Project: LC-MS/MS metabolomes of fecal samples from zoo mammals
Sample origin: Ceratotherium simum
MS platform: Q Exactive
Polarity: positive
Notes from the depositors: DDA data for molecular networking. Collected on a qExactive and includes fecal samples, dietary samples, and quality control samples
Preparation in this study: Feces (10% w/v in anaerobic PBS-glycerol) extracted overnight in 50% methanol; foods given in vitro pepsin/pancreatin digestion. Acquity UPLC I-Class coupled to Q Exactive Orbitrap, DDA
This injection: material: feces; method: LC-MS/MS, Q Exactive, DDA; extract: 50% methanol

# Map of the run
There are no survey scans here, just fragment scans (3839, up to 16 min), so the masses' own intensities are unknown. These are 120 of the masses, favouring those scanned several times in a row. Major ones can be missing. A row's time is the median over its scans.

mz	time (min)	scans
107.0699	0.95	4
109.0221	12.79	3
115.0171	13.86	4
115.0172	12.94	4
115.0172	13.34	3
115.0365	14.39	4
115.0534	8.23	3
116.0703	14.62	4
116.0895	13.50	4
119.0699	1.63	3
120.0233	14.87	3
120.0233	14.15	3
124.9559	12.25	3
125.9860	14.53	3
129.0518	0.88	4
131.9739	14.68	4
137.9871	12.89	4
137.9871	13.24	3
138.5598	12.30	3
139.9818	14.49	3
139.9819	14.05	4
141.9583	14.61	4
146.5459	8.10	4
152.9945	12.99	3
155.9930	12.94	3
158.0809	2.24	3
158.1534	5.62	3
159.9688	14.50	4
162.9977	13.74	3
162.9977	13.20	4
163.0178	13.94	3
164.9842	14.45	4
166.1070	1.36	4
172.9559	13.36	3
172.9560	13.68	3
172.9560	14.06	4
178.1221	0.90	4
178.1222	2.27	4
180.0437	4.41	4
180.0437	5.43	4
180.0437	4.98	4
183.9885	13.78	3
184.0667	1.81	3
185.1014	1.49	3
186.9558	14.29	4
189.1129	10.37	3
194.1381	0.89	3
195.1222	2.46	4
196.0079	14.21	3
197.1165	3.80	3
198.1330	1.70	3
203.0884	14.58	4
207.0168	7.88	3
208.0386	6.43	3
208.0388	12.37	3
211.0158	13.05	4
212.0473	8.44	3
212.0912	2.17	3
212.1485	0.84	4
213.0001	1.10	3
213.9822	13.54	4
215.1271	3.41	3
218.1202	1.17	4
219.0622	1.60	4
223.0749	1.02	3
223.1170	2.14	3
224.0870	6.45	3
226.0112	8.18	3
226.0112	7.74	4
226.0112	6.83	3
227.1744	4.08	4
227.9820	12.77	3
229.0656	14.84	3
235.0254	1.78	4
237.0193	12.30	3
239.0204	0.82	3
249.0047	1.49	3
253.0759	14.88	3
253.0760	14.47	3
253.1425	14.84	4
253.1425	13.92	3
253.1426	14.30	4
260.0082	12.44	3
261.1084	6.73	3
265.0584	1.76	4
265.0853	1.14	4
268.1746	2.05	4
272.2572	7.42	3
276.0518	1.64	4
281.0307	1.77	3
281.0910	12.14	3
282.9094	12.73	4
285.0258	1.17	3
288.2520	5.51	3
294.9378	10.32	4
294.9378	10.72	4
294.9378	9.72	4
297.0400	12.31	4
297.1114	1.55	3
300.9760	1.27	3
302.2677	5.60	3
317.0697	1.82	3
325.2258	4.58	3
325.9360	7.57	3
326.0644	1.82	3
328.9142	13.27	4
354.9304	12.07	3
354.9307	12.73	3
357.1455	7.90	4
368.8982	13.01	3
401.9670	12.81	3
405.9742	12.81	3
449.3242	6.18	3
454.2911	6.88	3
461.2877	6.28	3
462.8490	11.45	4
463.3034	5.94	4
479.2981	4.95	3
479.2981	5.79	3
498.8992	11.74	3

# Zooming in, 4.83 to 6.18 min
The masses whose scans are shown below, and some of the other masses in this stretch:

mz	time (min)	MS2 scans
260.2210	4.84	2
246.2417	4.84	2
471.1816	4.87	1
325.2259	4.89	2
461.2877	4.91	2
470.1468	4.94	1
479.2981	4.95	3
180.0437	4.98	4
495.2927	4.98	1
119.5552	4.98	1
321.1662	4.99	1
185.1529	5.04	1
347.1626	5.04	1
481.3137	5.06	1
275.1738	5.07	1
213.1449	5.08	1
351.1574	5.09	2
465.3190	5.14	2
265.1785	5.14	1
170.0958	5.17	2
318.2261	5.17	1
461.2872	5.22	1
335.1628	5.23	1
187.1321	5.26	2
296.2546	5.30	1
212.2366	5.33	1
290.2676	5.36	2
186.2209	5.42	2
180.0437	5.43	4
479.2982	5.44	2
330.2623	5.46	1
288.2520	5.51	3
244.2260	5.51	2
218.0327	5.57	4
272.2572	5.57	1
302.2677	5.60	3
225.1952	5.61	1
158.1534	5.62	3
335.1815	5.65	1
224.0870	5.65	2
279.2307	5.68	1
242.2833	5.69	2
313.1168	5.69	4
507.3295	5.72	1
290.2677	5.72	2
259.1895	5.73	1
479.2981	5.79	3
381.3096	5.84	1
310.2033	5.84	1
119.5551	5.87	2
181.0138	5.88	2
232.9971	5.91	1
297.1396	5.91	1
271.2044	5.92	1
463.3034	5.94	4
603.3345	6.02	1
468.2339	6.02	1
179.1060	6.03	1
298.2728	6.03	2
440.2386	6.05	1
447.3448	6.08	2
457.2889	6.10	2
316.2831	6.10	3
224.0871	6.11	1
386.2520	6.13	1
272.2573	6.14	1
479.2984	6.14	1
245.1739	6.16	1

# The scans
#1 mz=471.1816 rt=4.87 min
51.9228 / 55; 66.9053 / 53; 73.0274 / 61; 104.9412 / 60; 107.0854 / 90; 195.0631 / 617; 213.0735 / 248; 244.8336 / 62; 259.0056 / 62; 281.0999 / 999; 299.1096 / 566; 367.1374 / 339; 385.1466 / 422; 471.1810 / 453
[M+Na]+ of C20H32O11, probably CC(O)CC(=O)OC(C)CC(=O)OC(C)CC(=O)OC(C)CC(=O)OC(C)CC(=O)O. Estimated probability 0.78.
Structure candidates for C20H32O11 [M+Na]+, most likely first:
- CC(O)CC(=O)OC(C)CC(=O)OC(C)CC(=O)OC(C)CC(=O)OC(C)CC(=O)O: 0.78
- not listed: 0.22
Peak formulas, by exact mass:
- 73.0274 = C3H5O2+
- 107.0854 = C8H11+
- 195.0631 = C8H12NaO4+
- 213.0735 = C8H14NaO5+
- 259.0056 = C7H8NaO9+
- 281.0999 = C12H18NaO6+
- 299.1096 = C12H20NaO7+
- 385.1466 = C16H26NaO9+
- 471.1810 = precursor

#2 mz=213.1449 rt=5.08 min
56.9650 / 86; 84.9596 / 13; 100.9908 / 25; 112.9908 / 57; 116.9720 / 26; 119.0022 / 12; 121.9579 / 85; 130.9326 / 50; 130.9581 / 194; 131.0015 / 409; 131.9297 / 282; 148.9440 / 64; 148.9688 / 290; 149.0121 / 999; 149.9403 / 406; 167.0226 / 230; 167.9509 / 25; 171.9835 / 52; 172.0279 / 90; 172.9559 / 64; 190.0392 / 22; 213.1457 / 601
Likely inorganic or metal-containing ion. This scan alone may not settle the call. Estimated probability 0.70.

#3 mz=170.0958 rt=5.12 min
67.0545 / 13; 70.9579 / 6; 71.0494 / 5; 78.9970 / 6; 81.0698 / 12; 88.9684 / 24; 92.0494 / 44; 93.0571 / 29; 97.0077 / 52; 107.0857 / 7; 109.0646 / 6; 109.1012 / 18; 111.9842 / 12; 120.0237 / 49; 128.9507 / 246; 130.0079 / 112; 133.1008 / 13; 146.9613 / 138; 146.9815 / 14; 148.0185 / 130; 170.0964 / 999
Tentative composition C12H12N+.

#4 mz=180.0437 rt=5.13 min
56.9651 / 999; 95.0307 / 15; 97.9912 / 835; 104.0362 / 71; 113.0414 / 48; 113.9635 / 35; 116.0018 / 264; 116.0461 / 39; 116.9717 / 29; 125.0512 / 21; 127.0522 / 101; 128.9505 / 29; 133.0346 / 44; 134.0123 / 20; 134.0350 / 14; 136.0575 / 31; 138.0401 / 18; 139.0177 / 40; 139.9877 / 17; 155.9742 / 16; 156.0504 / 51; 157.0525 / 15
Probably not a sample metabolite as such: calcium adduct ion, CaC6H10N3O+. Estimated probability 0.94.

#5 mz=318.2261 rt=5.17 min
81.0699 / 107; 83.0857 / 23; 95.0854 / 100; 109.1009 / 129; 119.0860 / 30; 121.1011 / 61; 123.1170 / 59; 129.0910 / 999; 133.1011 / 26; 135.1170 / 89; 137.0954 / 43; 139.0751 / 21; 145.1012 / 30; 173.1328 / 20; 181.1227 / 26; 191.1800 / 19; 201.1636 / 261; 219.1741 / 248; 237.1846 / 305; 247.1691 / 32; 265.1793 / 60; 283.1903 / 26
Tentative composition C16H32NO5+. Estimated probability 0.82.
Peak formulas, by exact mass:
- 81.0699 = C6H9+
- 95.0854 = C7H11+
- 109.1009 = C8H13+
- 121.1011 = C9H13+
- 123.1170 = C9H15+
- 129.0910 = C7H13O2+
- 135.1170 = C10H15+
- 137.0954 = C9H13O+
- 201.1636 = C15H21+
- 219.1741 = C15H23O+
- 237.1846 = C15H25O2+
- 265.1793 = C16H25O3+

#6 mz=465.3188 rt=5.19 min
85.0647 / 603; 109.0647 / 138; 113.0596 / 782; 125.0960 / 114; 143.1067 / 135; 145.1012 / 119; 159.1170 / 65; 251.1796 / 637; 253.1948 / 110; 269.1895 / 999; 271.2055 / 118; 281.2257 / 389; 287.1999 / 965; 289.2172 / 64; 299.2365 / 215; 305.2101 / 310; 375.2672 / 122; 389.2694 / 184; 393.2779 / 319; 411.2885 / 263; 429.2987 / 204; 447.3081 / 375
Likely formula C27H44O6 ([M+H]+, ion C27H45O6+). Estimated probability 0.84.
Peak formulas, by exact mass:
- 85.0647 = C5H9O+
- 109.0647 = C7H9O+
- 113.0596 = C6H9O2+
- 125.0960 = C8H13O+
- 143.1067 = C8H15O2+
- 145.1012 = C11H13+
- 159.1170 = C12H15+
- 251.1796 = C19H23+
- 253.1948 = C19H25+
- 271.2055 = C19H27O+
- 287.1999 = C19H27O2+
- 299.2365 = C21H31O+
- 305.2101 = C19H29O3+
- 375.2672 = C27H35O+
- 389.2694 = C24H37O4+
- 393.2779 = C27H37O2+
- 411.2885 = C27H39O3+
- 429.2987 = C27H41O4+

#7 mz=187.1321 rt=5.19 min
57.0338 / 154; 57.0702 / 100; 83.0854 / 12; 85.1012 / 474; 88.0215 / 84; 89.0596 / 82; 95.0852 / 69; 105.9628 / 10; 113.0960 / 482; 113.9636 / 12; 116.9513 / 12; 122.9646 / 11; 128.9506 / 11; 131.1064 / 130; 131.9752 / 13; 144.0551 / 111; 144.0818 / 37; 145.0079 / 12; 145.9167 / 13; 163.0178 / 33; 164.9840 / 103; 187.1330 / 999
[M+H-H2O]+ of C10H20O4; best candidate, uncertain: [(2R)-2,3-dihydroxypropyl] heptanoate, CCCCCCC(=O)OCC(O)CO. Estimated probability 0.50.
Structure candidates for C10H20O4 [M+H-H2O]+, most likely first:
- [(2R)-2,3-dihydroxypropyl] heptanoate, CCCCCCC(=O)OCC(O)CO: 0.50
- 1,3-dihydroxypropan-2-yl heptanoate, CCCCCCC(=O)OC(CO)CO: 0.05
- not listed: 0.45
Peak formulas, by exact mass:
- 57.0338 = C3H5O+
- 57.0702 = C4H9+
- 85.1012 = C6H13+
- 89.0596 = C4H9O2+
- 95.0852 = C7H11+
- 113.0960 = C7H13O+
- 131.1064 = C7H15O2+
- 187.1330 = precursor

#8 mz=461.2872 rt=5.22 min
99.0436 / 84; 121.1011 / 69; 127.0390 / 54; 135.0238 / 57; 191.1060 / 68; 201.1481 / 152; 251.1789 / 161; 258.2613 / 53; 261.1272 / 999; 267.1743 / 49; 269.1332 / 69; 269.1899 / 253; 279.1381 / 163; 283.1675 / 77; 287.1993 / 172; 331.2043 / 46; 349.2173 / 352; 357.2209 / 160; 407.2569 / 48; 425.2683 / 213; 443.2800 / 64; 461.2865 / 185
Composition C27H41O6+; not identified further. This scan alone may not settle the call.

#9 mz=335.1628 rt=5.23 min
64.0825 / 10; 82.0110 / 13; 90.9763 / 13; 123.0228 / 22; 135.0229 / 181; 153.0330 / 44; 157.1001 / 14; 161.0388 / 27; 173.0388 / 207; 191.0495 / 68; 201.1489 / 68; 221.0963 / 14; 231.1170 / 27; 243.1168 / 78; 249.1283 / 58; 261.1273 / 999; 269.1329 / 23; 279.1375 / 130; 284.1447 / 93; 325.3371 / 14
Tentative composition C22H23O3+. Estimated probability 0.51.
Peak formulas, by exact mass:
- 243.1168 = C19H15+
- 249.1283 = C18H17O+
- 261.1273 = C19H17O+
- 279.1375 = C19H19O2+

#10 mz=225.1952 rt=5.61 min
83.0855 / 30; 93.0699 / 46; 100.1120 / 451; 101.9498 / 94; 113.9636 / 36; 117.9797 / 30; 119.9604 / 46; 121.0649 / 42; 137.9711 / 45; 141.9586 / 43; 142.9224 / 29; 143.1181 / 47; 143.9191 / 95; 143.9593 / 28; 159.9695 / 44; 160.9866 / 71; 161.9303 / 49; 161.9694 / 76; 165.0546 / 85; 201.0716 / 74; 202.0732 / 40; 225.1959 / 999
Tentatively Dicyclohexylurea, O=C(NC1CCCCC1)NC1CCCCC1 or a related isomer (C13H24N2O, [M+H]+).

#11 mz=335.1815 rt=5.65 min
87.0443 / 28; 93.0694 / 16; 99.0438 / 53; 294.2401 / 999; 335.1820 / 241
Tentative composition C17H28NaO5+. Another ion of the same compound would help confirm this. Some main peaks are unassigned, so the spectrum may be mixed.

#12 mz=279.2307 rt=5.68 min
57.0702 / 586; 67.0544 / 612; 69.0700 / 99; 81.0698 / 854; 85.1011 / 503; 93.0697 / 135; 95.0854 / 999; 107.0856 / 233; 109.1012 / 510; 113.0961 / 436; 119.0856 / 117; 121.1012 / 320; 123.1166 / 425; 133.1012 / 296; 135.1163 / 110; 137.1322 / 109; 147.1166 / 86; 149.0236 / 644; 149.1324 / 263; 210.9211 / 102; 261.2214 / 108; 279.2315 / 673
A weak lead: FA 18:2;O, C18H32O3, [M+H-H2O]+. Estimated probability 0.53.
Peak formulas, by exact mass:
- 57.0702 = C4H9+
- 67.0544 = C5H7+
- 69.0700 = C5H9+
- 81.0698 = C6H9+
- 85.1011 = C6H13+
- 93.0697 = C7H9+
- 95.0854 = C7H11+
- 107.0856 = C8H11+
- 109.1012 = C8H13+
- 113.0961 = C7H13O+
- 119.0856 = C9H11+
- 121.1012 = C9H13+
- 123.1166 = C9H15+
- 133.1012 = C10H13+
- 135.1163 = C10H15+
- 137.1322 = C10H17+
- 147.1166 = C11H15+
- 149.1324 = C11H17+
- 261.2214 = C18H29O+
- 279.2315 = precursor

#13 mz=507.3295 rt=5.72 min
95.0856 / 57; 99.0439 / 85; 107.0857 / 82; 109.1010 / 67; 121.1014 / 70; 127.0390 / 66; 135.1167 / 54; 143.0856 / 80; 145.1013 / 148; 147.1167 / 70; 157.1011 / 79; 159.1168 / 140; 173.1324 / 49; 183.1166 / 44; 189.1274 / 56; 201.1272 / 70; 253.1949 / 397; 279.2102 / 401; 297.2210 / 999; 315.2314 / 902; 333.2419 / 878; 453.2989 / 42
Tentative composition C29H47O7+. Estimated probability 0.81.
Peak formulas, by exact mass:
- 95.0856 = C7H11+
- 99.0439 = C5H7O2+
- 107.0857 = C8H11+
- 109.1010 = C8H13+
- 121.1014 = C9H13+
- 127.0390 = C6H7O3+
- 135.1167 = C10H15+
- 143.0856 = C11H11+
- 145.1013 = C11H13+
- 147.1167 = C11H15+
- 157.1011 = C12H13+
- 159.1168 = C12H15+
- 173.1324 = C13H17+
- 183.1166 = C14H15+
- 189.1274 = C13H17O+
- 201.1272 = C14H17O+
- 253.1949 = C19H25+
- 297.2210 = C21H29O+
- 315.2314 = C21H31O2+
- 333.2419 = C21H33O3+
- 453.2989 = C29H41O4+

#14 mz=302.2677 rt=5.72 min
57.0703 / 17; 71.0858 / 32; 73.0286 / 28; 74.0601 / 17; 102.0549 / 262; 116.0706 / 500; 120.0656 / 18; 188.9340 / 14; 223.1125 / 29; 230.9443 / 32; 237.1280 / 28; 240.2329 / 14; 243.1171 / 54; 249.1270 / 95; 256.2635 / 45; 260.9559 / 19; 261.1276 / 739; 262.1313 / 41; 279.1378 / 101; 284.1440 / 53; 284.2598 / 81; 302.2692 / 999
Composition C17H36NO3+; not identified further.

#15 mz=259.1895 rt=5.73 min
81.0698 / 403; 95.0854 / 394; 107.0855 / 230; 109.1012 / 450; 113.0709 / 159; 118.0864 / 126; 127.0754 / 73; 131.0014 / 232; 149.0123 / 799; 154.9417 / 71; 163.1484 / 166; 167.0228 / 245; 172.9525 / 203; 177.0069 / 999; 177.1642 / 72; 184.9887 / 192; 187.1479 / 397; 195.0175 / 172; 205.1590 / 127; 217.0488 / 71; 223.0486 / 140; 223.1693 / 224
Composition C14H27O4+; not identified further. This scan alone may not settle the call. Some main peaks are unassigned, so the spectrum may be mixed.

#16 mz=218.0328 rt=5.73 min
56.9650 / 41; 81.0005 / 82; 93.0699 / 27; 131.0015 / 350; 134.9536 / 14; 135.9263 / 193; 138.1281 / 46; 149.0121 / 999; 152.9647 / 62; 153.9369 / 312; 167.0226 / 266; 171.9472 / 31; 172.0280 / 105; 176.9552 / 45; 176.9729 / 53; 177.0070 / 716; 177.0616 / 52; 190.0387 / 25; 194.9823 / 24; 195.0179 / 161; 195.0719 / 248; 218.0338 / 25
Likely metal adduct ion. This scan alone may not settle the call. Estimated probability 0.82.

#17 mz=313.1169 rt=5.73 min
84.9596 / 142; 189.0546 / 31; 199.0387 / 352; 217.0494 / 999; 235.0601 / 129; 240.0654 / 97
Formula candidates: C17H17N2O4+, score 0.83. Top candidate: [M+H]+ of C17H16N2O4. If C17H17N2O4+: fragment formulas: 240.0654 C14H10NO3+, 217.0494 C12H9O4+, 199.0387 C12H7O3+. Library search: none.

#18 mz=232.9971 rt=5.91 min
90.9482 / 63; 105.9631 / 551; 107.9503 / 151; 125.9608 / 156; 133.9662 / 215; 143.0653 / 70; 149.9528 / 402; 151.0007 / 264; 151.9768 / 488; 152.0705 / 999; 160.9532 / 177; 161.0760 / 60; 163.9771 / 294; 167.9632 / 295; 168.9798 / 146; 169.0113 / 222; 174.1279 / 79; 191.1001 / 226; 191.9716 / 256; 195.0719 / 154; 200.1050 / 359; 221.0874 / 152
Likely inorganic or metal-containing ion. Estimated probability 0.80.

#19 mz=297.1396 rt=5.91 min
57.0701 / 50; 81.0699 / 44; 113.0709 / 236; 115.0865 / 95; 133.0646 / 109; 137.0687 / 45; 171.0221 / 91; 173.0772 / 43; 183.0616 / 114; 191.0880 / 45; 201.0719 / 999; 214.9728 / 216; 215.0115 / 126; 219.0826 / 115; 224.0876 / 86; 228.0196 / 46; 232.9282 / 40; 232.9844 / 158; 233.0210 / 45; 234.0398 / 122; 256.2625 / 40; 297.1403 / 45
Likely metal adduct ion. Estimated probability 0.58.

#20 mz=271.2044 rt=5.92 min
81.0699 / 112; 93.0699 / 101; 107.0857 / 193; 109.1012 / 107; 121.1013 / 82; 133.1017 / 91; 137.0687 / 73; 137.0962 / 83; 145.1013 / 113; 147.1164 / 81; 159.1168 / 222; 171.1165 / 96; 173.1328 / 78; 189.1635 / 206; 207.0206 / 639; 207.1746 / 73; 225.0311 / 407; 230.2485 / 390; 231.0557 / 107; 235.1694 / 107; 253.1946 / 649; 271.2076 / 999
Precursor loses H2O to 253.1946. Small ions: 173.1328 C13H17+, 171.1165 C13H15+, 159.1168 C12H15+, 147.1164 C11H15+, 145.1013 C11H13+, 137.0962 C9H13O+, 133.1017 C10H13+, 121.1013 C9H13+, 109.1012 C8H13+, 107.0857 C8H11+, 93.0699 C7H9+, 81.0699 C6H9+. No confident formula. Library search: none.

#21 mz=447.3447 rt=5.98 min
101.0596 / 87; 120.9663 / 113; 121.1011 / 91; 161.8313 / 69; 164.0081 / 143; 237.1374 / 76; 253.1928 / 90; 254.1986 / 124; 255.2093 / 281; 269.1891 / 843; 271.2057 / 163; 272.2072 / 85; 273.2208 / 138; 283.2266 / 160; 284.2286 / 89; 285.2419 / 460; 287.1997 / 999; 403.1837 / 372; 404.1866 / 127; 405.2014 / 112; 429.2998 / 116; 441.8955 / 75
Tentative composition C28H47O4+.

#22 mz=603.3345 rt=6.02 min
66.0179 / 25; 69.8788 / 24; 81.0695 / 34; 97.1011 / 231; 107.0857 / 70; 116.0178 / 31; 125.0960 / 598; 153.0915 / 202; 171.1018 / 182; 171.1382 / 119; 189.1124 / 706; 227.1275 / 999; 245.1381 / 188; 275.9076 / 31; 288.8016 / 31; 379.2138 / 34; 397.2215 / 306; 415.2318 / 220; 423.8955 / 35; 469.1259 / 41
Tentative composition C30H51O12+.
Peak formulas, by exact mass:
- 97.1011 = C7H13+
- 107.0857 = C8H11+
- 125.0960 = C8H13O+
- 153.0915 = C9H13O2+
- 171.1018 = C9H15O3+
- 171.1382 = C10H19O2+
- 189.1124 = C9H17O4+
- 227.1275 = C12H19O4+
- 245.1381 = C12H21O5+
- 397.2215 = C21H33O7+
- 415.2318 = C21H35O8+

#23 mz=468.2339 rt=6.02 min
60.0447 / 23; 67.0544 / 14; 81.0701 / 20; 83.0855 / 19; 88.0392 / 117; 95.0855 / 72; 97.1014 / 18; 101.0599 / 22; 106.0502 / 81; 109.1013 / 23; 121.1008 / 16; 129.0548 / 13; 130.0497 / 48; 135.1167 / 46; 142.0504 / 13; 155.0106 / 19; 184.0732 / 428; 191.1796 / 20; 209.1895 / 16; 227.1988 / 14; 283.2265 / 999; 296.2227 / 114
A weak lead: LPS 14:1, C20H38NO9P, [M+H]+. Estimated probability 0.59.
Peak formulas, by exact mass:
- 88.0392 = C3H6NO2+
- 95.0855 = C7H11+
- 106.0502 = C3H8NO3+
- 130.0497 = C5H8NO3+
- 135.1167 = C10H15+
- 184.0732 = C5H15NO4P+
- 283.2265 = C17H31O3+
- 296.2227 = C17H30NO3+

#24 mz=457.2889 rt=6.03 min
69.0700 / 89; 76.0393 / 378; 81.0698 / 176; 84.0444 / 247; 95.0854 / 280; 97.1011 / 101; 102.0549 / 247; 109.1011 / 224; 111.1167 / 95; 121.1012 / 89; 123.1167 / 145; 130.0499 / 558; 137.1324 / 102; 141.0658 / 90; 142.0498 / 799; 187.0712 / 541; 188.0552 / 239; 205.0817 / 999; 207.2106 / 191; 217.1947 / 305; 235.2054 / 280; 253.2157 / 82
Tentative composition C23H41N2O7+. Estimated probability 0.56.
Peak formulas, by exact mass:
- 69.0700 = C5H9+
- 76.0393 = C2H6NO2+
- 81.0698 = C6H9+
- 84.0444 = C4H6NO+
- 95.0854 = C7H11+
- 97.1011 = C7H13+
- 102.0549 = C4H8NO2+
- 109.1011 = C8H13+
- 111.1167 = C8H15+
- 121.1012 = C9H13+
- 123.1167 = C9H15+
- 130.0499 = C5H8NO3+
- 137.1324 = C10H17+
- 141.0658 = C6H9N2O2+
- 142.0498 = C6H8NO3+
- 187.0712 = C7H11N2O4+
- 188.0552 = C7H10NO5+
- 205.0817 = C7H13N2O5+
- 207.2106 = C15H27+
- 217.1947 = C16H25+
- 235.2054 = C16H27O+
- 253.2157 = C16H29O2+

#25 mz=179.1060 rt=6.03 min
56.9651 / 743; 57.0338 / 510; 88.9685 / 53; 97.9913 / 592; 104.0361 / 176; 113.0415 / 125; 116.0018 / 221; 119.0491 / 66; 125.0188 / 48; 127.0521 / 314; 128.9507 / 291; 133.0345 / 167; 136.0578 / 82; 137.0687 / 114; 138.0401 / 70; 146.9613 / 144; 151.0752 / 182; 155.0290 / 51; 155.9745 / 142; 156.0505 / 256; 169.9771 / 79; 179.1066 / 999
Tentative composition C11H15O2+. This spectrum alone may not be enough to confirm it. Some main peaks are unassigned, so the spectrum may be mixed.

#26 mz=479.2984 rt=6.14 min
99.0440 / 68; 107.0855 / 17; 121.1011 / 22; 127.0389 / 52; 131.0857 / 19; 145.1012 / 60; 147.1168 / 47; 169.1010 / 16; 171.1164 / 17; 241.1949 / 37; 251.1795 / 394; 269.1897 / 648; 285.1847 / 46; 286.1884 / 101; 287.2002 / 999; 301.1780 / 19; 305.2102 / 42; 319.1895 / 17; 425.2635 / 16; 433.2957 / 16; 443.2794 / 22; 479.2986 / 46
Composition C27H43O7+; not identified further. Estimated probability 1.00.
Peak formulas, by exact mass:
- 99.0440 = C5H7O2+
- 127.0389 = C6H7O3+
- 145.1012 = C11H13+
- 147.1168 = C11H15+
- 251.1795 = C19H23+
- 269.1897 = C19H25O+
- 285.1847 = C19H25O2+
- 287.2002 = C19H27O2+
- 305.2102 = C19H29O3+
- 479.2986 = precursor

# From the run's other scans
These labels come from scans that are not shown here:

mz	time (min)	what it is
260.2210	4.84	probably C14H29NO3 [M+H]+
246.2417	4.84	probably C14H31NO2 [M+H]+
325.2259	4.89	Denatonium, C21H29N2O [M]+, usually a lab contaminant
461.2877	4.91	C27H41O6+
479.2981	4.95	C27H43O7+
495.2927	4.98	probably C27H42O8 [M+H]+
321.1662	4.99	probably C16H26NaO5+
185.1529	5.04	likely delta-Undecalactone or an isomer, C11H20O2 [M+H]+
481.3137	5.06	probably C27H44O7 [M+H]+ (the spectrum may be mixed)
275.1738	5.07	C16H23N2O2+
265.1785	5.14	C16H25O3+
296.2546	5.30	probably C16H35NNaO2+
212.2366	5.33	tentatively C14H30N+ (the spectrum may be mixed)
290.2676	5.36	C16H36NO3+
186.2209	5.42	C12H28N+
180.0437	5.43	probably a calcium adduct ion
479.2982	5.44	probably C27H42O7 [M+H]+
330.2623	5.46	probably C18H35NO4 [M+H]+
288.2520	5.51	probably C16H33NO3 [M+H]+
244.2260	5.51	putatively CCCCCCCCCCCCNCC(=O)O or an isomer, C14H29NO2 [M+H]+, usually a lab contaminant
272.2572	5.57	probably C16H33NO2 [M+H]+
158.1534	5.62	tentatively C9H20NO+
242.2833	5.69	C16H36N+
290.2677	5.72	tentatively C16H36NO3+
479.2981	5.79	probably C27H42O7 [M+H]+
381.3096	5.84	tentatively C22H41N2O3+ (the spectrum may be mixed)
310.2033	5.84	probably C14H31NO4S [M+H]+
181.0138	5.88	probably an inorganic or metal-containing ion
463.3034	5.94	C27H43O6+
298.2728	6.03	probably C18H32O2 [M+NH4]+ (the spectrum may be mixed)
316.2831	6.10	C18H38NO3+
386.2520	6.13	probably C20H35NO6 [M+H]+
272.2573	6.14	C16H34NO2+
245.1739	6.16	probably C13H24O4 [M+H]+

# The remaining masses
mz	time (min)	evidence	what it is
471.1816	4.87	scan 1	likely CC(O)CC(=O)OC(C)CC(=O)OC(C)CC(=O)OC(C)CC(=O)OC(C)CC(=O)O, C20H32O11 [M+Na]+
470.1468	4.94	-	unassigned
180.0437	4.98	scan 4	probably a calcium adduct ion
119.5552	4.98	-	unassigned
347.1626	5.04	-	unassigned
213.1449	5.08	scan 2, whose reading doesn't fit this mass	unassigned
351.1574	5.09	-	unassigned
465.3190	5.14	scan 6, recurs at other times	probably C27H44O6 [M+H]+ (perhaps background, or a peak's tail)
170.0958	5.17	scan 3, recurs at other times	tentatively C12H12N+ (perhaps background, or a peak's tail)
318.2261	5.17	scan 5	tentatively C16H32NO5+
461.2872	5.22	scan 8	probably C27H41O6+
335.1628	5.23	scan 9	tentatively C22H23O3+
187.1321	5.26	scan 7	tentatively [(2R)-2,3-dihydroxypropyl] heptanoate, C10H20O4 [M+H-H2O]+
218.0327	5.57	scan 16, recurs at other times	probably a metal adduct ion (perhaps background, or a peak's tail)
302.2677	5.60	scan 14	probably C17H36NO3+
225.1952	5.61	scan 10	tentatively Dicyclohexylurea or an isomer, C13H24N2O [M+H]+, usually a lab contaminant
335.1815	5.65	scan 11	tentatively C17H28NaO5+ (the spectrum may be mixed)
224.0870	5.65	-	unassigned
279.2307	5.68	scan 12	tentatively FA 18:2;O, C18H32O3 [M+H-H2O]+
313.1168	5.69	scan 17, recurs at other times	unassigned (perhaps background, or a peak's tail)
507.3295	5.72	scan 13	tentatively C29H47O7+
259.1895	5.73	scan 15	probably C14H27O4+ (the spectrum may be mixed)
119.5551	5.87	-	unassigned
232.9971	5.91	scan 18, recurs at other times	probably an inorganic or metal-containing ion (perhaps background, or a peak's tail)
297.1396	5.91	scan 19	probably a metal adduct ion
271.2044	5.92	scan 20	unassigned
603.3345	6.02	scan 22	tentatively C30H51O12+
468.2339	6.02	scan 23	tentatively LPS 14:1, C20H38NO9P [M+H]+
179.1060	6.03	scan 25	tentatively C11H15O2+ (the spectrum may be mixed)
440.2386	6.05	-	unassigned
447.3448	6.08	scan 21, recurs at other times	tentatively C28H47O4+ (perhaps background, or a peak's tail)
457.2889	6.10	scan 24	tentatively C23H41N2O7+
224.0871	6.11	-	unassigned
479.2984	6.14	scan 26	C27H43O7+